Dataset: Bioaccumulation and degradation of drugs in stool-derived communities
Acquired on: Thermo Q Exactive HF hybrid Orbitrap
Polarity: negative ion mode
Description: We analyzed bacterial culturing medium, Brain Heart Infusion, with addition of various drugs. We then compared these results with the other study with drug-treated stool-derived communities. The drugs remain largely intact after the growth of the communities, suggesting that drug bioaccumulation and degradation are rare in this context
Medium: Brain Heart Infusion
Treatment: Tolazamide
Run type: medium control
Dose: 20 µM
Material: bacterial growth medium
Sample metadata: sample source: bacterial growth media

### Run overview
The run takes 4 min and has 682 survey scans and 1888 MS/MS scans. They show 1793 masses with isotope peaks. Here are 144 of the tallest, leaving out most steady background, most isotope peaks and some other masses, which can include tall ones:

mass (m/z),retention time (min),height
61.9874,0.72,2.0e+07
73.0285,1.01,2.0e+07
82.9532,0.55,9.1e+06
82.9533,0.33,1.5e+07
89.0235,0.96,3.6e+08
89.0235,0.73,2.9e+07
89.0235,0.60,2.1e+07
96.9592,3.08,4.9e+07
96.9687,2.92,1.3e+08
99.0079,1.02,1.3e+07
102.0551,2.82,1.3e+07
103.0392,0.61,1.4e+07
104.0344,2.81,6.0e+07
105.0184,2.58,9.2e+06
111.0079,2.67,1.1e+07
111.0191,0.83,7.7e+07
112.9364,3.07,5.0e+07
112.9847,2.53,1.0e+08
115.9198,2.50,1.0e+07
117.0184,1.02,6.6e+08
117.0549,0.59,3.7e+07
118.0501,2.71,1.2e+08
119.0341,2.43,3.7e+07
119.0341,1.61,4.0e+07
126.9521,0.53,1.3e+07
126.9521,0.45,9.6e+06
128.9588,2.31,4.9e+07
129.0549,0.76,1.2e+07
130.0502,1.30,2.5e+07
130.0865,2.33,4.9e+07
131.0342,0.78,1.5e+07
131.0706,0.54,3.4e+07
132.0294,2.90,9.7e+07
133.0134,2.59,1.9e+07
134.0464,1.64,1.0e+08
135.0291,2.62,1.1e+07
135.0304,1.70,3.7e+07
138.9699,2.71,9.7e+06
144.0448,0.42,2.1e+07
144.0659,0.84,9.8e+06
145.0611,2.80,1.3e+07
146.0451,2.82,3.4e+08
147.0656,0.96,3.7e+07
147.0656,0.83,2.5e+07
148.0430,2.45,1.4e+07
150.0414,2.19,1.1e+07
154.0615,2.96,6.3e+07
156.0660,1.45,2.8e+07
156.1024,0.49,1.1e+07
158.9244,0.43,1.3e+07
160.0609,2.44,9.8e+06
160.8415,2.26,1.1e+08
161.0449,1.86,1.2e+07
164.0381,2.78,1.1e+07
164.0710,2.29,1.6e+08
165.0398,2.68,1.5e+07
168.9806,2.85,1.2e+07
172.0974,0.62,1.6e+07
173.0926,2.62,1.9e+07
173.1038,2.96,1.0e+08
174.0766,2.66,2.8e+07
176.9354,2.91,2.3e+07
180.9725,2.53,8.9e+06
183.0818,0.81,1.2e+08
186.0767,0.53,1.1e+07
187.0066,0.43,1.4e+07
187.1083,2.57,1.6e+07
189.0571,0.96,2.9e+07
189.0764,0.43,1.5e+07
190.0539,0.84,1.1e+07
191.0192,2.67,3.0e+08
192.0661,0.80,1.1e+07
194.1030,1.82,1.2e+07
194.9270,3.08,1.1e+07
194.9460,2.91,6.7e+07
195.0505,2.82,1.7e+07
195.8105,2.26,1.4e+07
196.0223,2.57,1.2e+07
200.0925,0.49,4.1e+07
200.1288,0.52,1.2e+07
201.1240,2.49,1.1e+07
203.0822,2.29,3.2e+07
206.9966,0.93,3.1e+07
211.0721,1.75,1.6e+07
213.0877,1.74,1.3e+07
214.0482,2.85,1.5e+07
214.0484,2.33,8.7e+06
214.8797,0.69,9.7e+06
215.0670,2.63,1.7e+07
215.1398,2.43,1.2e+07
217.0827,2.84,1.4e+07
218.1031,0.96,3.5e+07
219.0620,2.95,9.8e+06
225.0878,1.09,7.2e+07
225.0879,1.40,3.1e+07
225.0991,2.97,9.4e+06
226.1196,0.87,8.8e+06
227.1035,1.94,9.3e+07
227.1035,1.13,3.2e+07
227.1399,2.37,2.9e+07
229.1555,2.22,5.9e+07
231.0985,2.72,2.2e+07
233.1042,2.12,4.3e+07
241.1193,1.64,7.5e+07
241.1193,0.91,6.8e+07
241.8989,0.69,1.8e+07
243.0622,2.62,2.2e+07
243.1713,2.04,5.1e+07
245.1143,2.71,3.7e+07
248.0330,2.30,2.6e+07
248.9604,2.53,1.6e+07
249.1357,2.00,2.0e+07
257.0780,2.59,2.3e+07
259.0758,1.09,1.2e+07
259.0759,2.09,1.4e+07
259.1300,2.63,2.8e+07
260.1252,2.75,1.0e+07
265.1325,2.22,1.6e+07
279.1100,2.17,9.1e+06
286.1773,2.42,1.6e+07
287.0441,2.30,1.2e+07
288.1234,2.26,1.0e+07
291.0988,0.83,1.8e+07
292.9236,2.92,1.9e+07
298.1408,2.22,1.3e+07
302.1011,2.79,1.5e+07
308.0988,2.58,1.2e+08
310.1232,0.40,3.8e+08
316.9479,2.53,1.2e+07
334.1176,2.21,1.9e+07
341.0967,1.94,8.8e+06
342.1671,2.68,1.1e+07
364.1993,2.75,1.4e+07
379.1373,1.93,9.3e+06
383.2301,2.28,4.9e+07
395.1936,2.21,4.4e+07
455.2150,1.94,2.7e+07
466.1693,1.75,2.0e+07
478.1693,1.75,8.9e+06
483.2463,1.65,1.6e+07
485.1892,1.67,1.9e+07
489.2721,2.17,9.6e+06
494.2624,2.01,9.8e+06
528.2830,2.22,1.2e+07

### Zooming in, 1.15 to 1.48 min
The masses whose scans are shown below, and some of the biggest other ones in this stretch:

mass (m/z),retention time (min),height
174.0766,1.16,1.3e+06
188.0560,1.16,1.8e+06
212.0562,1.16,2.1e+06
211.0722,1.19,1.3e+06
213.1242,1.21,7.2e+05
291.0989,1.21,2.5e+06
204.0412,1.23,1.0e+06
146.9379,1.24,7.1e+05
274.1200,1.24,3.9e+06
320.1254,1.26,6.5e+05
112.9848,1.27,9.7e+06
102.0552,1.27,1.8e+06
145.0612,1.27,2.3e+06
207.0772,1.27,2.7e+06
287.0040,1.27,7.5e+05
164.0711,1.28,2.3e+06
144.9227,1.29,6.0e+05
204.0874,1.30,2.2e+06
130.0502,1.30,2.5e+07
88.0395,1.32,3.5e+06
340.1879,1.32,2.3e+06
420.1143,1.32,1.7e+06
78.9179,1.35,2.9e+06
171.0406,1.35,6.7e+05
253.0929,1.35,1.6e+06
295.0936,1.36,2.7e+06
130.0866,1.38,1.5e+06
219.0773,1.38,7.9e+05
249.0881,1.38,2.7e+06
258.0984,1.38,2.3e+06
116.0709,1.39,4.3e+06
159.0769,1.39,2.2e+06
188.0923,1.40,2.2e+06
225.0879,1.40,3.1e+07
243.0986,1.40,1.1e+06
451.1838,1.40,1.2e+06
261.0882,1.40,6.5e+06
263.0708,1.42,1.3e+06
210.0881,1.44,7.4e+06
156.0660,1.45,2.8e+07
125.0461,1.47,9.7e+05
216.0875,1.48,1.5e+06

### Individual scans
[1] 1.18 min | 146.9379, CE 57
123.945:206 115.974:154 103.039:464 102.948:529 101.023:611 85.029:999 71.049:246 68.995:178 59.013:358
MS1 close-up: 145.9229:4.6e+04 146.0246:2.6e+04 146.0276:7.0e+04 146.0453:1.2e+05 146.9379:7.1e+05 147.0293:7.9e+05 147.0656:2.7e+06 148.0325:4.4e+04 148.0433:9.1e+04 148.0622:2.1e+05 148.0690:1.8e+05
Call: Mass differences fit CO2 to 102.948. The spectrum may be mixed.

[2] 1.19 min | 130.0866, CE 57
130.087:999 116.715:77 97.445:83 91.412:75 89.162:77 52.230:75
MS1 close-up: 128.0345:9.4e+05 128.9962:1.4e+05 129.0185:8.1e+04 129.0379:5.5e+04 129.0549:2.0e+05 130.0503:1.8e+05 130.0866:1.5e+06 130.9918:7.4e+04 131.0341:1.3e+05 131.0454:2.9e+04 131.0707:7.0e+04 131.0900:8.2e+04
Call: Best ion formula, uncertain: C6H12NO2-. This scan alone may not settle the call.

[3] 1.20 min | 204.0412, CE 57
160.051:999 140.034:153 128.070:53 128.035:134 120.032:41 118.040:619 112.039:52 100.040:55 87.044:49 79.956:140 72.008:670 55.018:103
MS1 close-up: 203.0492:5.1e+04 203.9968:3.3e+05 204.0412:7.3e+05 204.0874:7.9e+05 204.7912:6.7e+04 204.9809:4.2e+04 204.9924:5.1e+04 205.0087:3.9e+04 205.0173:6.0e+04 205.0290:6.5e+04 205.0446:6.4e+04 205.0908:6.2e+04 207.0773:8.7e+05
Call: C9H6N3O3-; most likely C9H7N3O3 as [M-H]-. No structure assigned. (p = 0.88) The spectrum may be mixed.
Peak formulas, by exact mass: 55.018 C3H3O-; 72.008 C2H2NO2-; 118.040 C6H4N3-; 160.051 C8H6N3O-

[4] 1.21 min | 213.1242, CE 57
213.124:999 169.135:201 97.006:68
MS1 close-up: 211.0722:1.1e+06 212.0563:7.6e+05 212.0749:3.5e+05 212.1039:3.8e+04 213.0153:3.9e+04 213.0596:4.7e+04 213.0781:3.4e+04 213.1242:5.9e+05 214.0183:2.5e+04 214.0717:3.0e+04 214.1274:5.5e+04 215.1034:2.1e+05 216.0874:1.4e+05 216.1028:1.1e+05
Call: C10H17N2O3-; most likely C10H18N2O3 as [M-H]-. No structure assigned. This scan alone may not settle the call. (p = 0.73).
Ranked candidates for C10H18N2O3 [M-H]-: Dethiobiotin, CC1NC(=O)NC1CCCCCC(=O)O (29%); none of these (71%)
Peak formulas, by exact mass: 169.135 C9H17N2O-; 213.124 C10H17N2O3- precursor

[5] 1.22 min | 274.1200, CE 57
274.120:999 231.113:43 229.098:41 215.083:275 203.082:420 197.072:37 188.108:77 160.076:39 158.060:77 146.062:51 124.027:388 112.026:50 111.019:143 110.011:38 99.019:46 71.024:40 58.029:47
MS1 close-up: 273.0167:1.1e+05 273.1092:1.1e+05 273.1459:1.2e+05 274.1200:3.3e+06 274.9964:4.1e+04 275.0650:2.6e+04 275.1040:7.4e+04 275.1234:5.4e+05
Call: Likely Cyclo(S-Phe-S-Gln), NC(=O)CCC1NC(=O)C(Cc2ccccc2)NC1=O or a close isomer (C14H17N3O3, [M-H]-). (p = 0.71). Likely class: Carboxylic acids and derivatives.
Peak formulas, by exact mass: 58.029 C2H4NO-; 71.024 C2H3N2O-; 99.019 C3H3N2O2-; 111.019 C4H3N2O2-; 146.062 C9H8NO-; 158.060 C10H8NO-; 160.076 C10H10NO-; 188.108 C12H14NO-; 197.072 C12H9N2O-; 203.082 C11H11N2O2-; 215.083 C12H11N2O2-; 229.098 C13H13N2O2-; 231.113 C13H15N2O2-; 274.120 C14H16N3O3- precursor

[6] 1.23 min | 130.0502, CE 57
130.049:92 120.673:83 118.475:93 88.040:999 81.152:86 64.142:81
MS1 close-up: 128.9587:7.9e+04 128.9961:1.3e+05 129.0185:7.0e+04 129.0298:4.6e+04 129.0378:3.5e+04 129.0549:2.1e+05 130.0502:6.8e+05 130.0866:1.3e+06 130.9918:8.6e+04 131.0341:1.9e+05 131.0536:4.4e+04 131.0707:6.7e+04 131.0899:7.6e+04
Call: Ion formula C5H8NO3-; adduct and structure open. This scan alone may not settle the call. (p = 0.98) The spectrum may be mixed.
Ranked candidates for C5H9NO3 [M-H]-: N-acetylalanine, CC(=O)NC(C)C(=O)O (20%); N-Acetyl-beta-alanine, CC(=O)NCCC(=O)O (7%); none of these (73%)
Peak formulas, by exact mass: 88.040 C3H6NO2-; 130.049 C5H8NO3- precursor

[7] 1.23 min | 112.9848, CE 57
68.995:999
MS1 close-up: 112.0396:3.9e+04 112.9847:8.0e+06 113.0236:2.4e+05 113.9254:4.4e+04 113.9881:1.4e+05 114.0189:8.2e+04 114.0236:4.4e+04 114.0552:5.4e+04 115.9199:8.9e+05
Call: Likely Trifluoroacetic acid, O=C(O)C(F)(F)F (C2HF3O2, [M-H]-). (p = 0.78). Likely class: Carboxylic acids and derivatives. This scan alone may not settle the call.
Ranked candidates for C2HF3O2 [M-H]-: Trifluoroacetic acid, O=C(O)C(F)(F)F (78%); none of these (22%)
Peak formulas, by exact mass: 68.995 CF3-

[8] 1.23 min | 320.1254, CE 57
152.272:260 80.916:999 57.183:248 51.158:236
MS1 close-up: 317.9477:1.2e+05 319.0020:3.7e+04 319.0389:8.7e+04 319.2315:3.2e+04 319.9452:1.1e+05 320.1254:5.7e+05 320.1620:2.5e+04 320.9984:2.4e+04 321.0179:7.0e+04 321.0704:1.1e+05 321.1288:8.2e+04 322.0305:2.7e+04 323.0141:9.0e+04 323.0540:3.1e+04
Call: Appears at about the same time as scan 5, and together they fit one molecule, C14H17N3O3, as [M-H]- there and [M+HCOO]- here. So this ion is probably C15H18N3O5-.

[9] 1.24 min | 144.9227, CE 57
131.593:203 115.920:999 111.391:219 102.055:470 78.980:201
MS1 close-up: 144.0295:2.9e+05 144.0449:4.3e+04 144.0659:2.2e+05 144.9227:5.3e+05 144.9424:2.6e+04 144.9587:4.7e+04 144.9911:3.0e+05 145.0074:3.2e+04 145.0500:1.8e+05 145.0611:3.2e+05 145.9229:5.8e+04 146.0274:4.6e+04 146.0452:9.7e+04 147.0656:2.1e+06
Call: Reads as inorganic or metal-containing ion. This scan alone may not settle the call. (p = 0.78) The spectrum may be mixed.

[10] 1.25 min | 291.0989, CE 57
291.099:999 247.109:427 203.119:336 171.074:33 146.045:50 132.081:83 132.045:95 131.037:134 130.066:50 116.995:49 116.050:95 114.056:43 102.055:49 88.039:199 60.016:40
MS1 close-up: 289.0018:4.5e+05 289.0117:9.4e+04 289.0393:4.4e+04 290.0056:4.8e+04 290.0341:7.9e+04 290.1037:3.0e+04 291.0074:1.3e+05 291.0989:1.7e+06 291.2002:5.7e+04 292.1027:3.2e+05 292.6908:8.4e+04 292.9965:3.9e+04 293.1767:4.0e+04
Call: Best ion formula, uncertain: C14H15N2O5-. (p = 0.56).
Peak formulas, by exact mass: 88.039 C3H6NO2-; 102.055 C4H8NO2-; 114.056 C5H8NO2-; 116.050 C8H6N-; 130.066 C9H8N-; 132.045 C8H6NO-; 132.081 C9H10N-; 146.045 C5H8NO4-; 203.119 C12H15N2O-; 247.109 C13H15N2O3-; 291.099 C14H15N2O5- precursor

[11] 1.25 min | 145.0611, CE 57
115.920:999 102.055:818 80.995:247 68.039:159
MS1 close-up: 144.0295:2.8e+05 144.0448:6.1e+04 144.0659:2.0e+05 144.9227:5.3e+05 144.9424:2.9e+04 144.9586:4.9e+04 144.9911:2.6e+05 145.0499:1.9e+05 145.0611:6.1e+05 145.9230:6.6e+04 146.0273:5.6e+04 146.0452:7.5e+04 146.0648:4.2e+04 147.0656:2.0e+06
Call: Ion formula C5H9N2O3-; adduct and structure open. This scan alone may not settle the call. Some main peaks are unassigned, so the spectrum may be mixed. The spectrum may be mixed.

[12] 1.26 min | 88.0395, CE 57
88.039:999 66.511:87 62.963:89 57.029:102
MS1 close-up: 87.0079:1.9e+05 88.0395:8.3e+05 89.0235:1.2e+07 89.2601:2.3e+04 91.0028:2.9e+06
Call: Best ion formula, uncertain: C3H6NO2-. Possibly formed in the source.

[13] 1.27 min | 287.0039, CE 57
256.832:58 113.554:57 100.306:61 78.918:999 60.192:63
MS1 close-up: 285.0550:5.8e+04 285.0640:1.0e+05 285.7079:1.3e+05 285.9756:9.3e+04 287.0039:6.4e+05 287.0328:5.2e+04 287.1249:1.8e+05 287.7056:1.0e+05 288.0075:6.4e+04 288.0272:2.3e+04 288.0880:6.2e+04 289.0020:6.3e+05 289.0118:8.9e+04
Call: Tentatively Propallylonal, C=C(Br)CC1(C(C)C)C(=O)NC(=O)NC1=O (C10H13BrN2O3, [M-H]-). This scan alone may not settle the call. (p = 0.61).
Ranked candidates for C10H13BrN2O3 [M-H]-: Propallylonal, C=C(Br)CC1(C(C)C)C(=O)NC(=O)NC1=O (61%); none of these (39%)
Peak formulas, by exact mass: 78.918 Br-

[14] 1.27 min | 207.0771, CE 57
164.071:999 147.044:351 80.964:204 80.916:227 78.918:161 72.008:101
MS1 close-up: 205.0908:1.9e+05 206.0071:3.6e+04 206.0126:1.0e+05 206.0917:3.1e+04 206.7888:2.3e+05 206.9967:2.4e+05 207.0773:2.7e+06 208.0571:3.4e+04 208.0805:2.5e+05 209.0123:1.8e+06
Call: Likely N-carbamoylphenylalanine, NC(=O)NC(Cc1ccccc1)C(=O)O (C10H12N2O3, [M-H]-). (p = 0.77).
Ranked candidates for C10H12N2O3 [M-H]-: N-carbamoylphenylalanine, NC(=O)NC(Cc1ccccc1)C(=O)O (77%); none of these (23%)
Peak formulas, by exact mass: 72.008 C2H2NO2-; 147.044 C9H7O2- from *C(Cc1ccccc1)C(=O)O; 164.071 C9H10NO2-

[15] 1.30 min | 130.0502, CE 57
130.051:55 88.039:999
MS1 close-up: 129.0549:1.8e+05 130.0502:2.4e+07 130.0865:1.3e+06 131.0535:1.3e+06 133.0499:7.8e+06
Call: Ion formula C5H8NO3-; adduct and structure open. This scan alone may not settle the call. (p = 0.97).
Ranked candidates for C5H9NO3 [M-H]-: N-acetylalanine, CC(=O)NC(C)C(=O)O (19%); none of these (81%)
Peak formulas, by exact mass: 88.039 C3H6NO2-; 130.051 C5H8NO3- precursor

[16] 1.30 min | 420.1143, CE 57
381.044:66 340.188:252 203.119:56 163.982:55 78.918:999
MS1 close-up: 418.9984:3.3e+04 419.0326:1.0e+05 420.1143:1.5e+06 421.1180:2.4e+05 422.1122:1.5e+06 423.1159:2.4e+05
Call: Best ion formula, uncertain: C17H23BrN7O-. This scan alone may not settle the call. (p = 0.80).
Peak formulas, by exact mass: 78.918 Br-; 163.982 C3H7BrN3-; 203.119 C12H15N2O-; 340.188 C17H22N7O-

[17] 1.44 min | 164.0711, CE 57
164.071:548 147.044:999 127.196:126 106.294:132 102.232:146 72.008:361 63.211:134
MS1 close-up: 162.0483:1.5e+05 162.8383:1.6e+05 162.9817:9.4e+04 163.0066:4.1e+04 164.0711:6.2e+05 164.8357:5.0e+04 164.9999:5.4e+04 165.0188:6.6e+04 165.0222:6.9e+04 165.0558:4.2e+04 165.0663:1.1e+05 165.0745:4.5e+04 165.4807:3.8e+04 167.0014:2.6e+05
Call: C9H11NO2, seen as [M-H]-; assigned to Phenylalanine, NC(Cc1ccccc1)C(=O)O. (p = 0.97). Likely class: Carboxylic acids and derivatives.
Ranked candidates for C9H11NO2 [M-H]-: Phenylalanine, NC(Cc1ccccc1)C(=O)O (97%); none of these (3%)
Peak formulas, by exact mass: 72.008 C2H2NO2-; 147.044 C9H7O2-; 164.071 C9H10NO2- precursor

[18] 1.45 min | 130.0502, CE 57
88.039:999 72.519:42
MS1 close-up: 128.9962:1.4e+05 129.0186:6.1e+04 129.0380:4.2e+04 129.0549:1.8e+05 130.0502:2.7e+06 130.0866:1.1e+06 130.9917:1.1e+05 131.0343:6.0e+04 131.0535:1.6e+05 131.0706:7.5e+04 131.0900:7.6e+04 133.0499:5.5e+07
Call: C5H8NO3-; most likely C5H9NO3 as [M-H]-. No structure assigned. This scan alone may not settle the call. (p = 0.79).
Ranked candidates for C5H9NO3 [M-H]-: N-acetylalanine, CC(=O)NC(C)C(=O)O (37%); 2-(1-hydroxyethenylamino)propanoic acid, C=C(O)NC(C)C(=O)O (21%); N-Acetyl-beta-alanine, CC(=O)NCCC(=O)O (8%); none of these (34%)
Peak formulas, by exact mass: 88.039 C3H6NO2-

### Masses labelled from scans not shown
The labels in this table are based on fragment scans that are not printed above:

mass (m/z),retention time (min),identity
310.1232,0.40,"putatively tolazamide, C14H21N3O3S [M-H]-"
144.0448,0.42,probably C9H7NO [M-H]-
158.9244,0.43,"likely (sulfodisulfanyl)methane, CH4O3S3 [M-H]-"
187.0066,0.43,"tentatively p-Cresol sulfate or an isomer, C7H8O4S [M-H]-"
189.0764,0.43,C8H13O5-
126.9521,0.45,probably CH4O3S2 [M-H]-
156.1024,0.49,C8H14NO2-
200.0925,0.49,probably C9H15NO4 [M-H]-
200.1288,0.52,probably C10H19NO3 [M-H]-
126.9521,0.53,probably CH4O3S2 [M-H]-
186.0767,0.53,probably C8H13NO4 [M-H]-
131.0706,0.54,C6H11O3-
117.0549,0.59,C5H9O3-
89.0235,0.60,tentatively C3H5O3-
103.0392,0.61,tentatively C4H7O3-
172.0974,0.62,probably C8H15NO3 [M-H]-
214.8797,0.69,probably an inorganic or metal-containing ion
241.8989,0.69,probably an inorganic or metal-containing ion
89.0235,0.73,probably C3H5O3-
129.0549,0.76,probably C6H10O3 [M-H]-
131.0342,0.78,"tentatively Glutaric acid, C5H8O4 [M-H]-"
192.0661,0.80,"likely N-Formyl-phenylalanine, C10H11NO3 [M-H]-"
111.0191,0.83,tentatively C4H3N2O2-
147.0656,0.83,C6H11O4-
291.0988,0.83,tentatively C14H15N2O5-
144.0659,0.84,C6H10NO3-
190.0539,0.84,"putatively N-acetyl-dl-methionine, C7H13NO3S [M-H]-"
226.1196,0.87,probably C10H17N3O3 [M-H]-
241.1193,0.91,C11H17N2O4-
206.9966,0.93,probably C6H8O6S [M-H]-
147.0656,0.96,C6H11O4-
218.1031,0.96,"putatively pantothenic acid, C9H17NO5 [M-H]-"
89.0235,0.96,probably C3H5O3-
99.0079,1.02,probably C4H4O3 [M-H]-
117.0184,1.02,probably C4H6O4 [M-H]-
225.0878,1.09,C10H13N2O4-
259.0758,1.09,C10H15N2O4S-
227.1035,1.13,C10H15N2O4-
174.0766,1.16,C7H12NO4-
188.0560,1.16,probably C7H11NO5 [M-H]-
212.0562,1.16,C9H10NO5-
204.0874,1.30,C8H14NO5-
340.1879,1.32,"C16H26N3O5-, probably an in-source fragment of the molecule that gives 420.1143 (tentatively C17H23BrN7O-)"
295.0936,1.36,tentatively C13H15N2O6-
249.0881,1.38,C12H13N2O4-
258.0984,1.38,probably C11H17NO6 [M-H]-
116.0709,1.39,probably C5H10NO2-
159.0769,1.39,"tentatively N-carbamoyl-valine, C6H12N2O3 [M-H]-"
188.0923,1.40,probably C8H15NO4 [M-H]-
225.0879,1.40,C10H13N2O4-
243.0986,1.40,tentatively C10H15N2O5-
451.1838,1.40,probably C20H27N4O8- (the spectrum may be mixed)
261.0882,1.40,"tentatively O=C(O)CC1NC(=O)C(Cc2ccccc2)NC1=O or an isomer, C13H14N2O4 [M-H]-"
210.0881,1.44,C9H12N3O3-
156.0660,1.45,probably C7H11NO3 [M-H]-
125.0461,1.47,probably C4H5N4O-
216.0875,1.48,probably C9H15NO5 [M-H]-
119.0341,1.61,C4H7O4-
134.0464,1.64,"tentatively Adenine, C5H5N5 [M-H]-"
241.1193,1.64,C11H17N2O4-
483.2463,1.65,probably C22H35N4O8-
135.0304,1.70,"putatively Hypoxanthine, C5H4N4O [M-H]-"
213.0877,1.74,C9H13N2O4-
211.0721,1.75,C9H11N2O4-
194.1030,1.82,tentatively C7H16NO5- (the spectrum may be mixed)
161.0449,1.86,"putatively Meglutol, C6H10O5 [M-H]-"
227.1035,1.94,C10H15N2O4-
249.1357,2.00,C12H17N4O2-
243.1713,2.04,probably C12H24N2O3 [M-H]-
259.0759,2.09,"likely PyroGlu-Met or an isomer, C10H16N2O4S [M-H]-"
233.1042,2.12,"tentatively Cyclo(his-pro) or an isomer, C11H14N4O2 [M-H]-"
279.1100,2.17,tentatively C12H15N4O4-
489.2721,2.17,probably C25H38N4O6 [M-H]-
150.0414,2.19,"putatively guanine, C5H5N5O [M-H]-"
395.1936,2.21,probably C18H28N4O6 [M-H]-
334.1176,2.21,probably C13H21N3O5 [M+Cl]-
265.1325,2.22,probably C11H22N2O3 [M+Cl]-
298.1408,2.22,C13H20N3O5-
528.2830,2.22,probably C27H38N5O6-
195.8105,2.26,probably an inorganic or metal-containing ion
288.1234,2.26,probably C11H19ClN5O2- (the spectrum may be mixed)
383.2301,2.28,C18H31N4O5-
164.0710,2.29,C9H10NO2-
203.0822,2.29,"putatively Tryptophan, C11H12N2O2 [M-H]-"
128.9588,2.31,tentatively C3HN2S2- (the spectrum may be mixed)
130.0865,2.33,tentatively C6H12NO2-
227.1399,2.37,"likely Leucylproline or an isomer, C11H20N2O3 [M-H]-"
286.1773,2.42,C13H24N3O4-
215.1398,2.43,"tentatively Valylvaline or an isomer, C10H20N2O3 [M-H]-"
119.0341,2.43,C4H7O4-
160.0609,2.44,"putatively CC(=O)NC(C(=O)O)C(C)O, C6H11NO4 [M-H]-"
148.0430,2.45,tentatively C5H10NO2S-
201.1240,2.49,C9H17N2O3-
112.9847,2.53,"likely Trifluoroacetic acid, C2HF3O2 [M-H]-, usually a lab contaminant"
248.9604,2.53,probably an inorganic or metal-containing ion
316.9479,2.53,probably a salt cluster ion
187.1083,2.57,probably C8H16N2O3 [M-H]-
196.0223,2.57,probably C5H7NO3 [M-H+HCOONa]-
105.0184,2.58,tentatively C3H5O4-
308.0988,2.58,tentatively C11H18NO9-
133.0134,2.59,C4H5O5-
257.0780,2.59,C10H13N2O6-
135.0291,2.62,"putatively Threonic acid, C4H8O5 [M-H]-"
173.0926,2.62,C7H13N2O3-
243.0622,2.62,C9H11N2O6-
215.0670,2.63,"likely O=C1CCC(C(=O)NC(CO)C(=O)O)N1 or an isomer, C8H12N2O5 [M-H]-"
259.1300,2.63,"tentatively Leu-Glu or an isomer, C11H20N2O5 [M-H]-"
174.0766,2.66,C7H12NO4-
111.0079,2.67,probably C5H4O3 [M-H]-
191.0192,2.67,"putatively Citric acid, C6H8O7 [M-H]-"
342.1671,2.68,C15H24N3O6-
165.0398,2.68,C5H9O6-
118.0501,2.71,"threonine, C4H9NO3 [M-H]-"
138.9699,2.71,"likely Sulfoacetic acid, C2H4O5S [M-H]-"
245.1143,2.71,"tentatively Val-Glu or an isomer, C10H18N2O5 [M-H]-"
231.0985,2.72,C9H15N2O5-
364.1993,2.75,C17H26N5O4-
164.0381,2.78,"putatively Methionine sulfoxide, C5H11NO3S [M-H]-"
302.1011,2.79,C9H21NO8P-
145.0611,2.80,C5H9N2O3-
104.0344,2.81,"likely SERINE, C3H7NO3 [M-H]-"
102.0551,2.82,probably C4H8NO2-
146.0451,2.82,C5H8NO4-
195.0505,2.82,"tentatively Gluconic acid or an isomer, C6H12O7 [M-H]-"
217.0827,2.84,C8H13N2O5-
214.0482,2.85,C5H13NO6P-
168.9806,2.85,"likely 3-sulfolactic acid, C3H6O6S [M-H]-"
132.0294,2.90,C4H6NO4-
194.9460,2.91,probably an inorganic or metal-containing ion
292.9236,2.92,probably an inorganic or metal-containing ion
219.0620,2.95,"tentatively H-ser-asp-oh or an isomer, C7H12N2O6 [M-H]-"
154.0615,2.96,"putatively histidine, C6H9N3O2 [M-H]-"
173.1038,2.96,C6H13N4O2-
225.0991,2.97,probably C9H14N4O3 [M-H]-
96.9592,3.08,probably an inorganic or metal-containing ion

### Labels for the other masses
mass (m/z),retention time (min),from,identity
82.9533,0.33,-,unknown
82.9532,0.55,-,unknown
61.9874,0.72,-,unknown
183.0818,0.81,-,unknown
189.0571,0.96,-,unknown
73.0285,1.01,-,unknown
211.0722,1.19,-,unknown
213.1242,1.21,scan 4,probably C10H18N2O3 [M-H]-
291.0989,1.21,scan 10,tentatively C14H15N2O5-
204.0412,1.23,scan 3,probably C9H7N3O3 [M-H]- (the spectrum may be mixed)
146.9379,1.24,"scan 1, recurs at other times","unknown (perhaps background, or a peak's tail)"
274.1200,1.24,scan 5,"likely Cyclo(S-Phe-S-Gln) or an isomer, C14H17N3O3 [M-H]-"
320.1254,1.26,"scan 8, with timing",probably [M+HCOO]- of the molecule that gives 274.1200 (likely Cyclo(S-Phe-S-Gln) or an isomer)
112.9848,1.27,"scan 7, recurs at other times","likely Trifluoroacetic acid, C2HF3O2 [M-H]-, usually a lab contaminant (perhaps background, or a peak's tail)"
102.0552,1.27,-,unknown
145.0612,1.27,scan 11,probably C5H9N2O3- (the spectrum may be mixed)
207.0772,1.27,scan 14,"likely N-carbamoylphenylalanine, C10H12N2O3 [M-H]-"
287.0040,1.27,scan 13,"tentatively Propallylonal, C10H13BrN2O3 [M-H]-"
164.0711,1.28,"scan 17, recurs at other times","Phenylalanine, C9H11NO2 [M-H]- (perhaps background, or a peak's tail)"
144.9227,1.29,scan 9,probably an inorganic or metal-containing ion
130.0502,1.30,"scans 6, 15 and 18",probably C5H9NO3 [M-H]-
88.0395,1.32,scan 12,tentatively C3H6NO2-
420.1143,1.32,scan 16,tentatively C17H23BrN7O-
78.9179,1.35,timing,probably an in-source fragment of the molecule that gives 420.1143 (tentatively C17H23BrN7O-)
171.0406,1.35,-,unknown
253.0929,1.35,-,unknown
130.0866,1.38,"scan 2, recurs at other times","tentatively C6H12NO2- (perhaps background, or a peak's tail)"
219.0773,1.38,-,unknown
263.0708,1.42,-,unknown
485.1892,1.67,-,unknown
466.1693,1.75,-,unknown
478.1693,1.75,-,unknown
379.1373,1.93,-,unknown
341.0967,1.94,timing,probably [M+CF3COO]- of the molecule that gives 227.1035 (C10H16N2O4)
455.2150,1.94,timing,probably [2M-H]- of the molecule that gives 227.1035 (C10H16N2O4)
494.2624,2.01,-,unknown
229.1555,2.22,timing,probably [M-H]- of the molecule that gives 265.1325 (C11H22N2O3)
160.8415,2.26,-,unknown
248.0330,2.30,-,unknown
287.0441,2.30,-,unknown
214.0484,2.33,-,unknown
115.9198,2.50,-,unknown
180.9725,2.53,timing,"probably [M-H+HCOONa]- of the molecule that gives 112.9847 (likely Trifluoroacetic acid), usually a lab contaminant"
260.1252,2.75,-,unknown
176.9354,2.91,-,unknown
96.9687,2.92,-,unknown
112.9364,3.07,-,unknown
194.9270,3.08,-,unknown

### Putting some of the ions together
- At 1.24 min, 2 masses probably come from one molecule, likely Cyclo(S-Phe-S-Gln) or an isomer (C14H17N3O3): 274.1200 [M-H]- and 320.1254 [M+HCOO]-.
- At 1.94 min, 3 masses probably come from one molecule, C10H16N2O4: 227.1035 [M-H]-, 341.0967 [M+CF3COO]- and 455.2150 [2M-H]-.
- At 2.22 min, 2 masses probably come from one molecule, C11H22N2O3: 265.1325 [M+Cl]- and 229.1555 [M-H]-.
- At 2.53 min, 2 masses probably come from one molecule, likely Trifluoroacetic acid (C2HF3O2), usually a lab contaminant: 112.9847 [M-H]- and 180.9725 [M-H+HCOONa]-.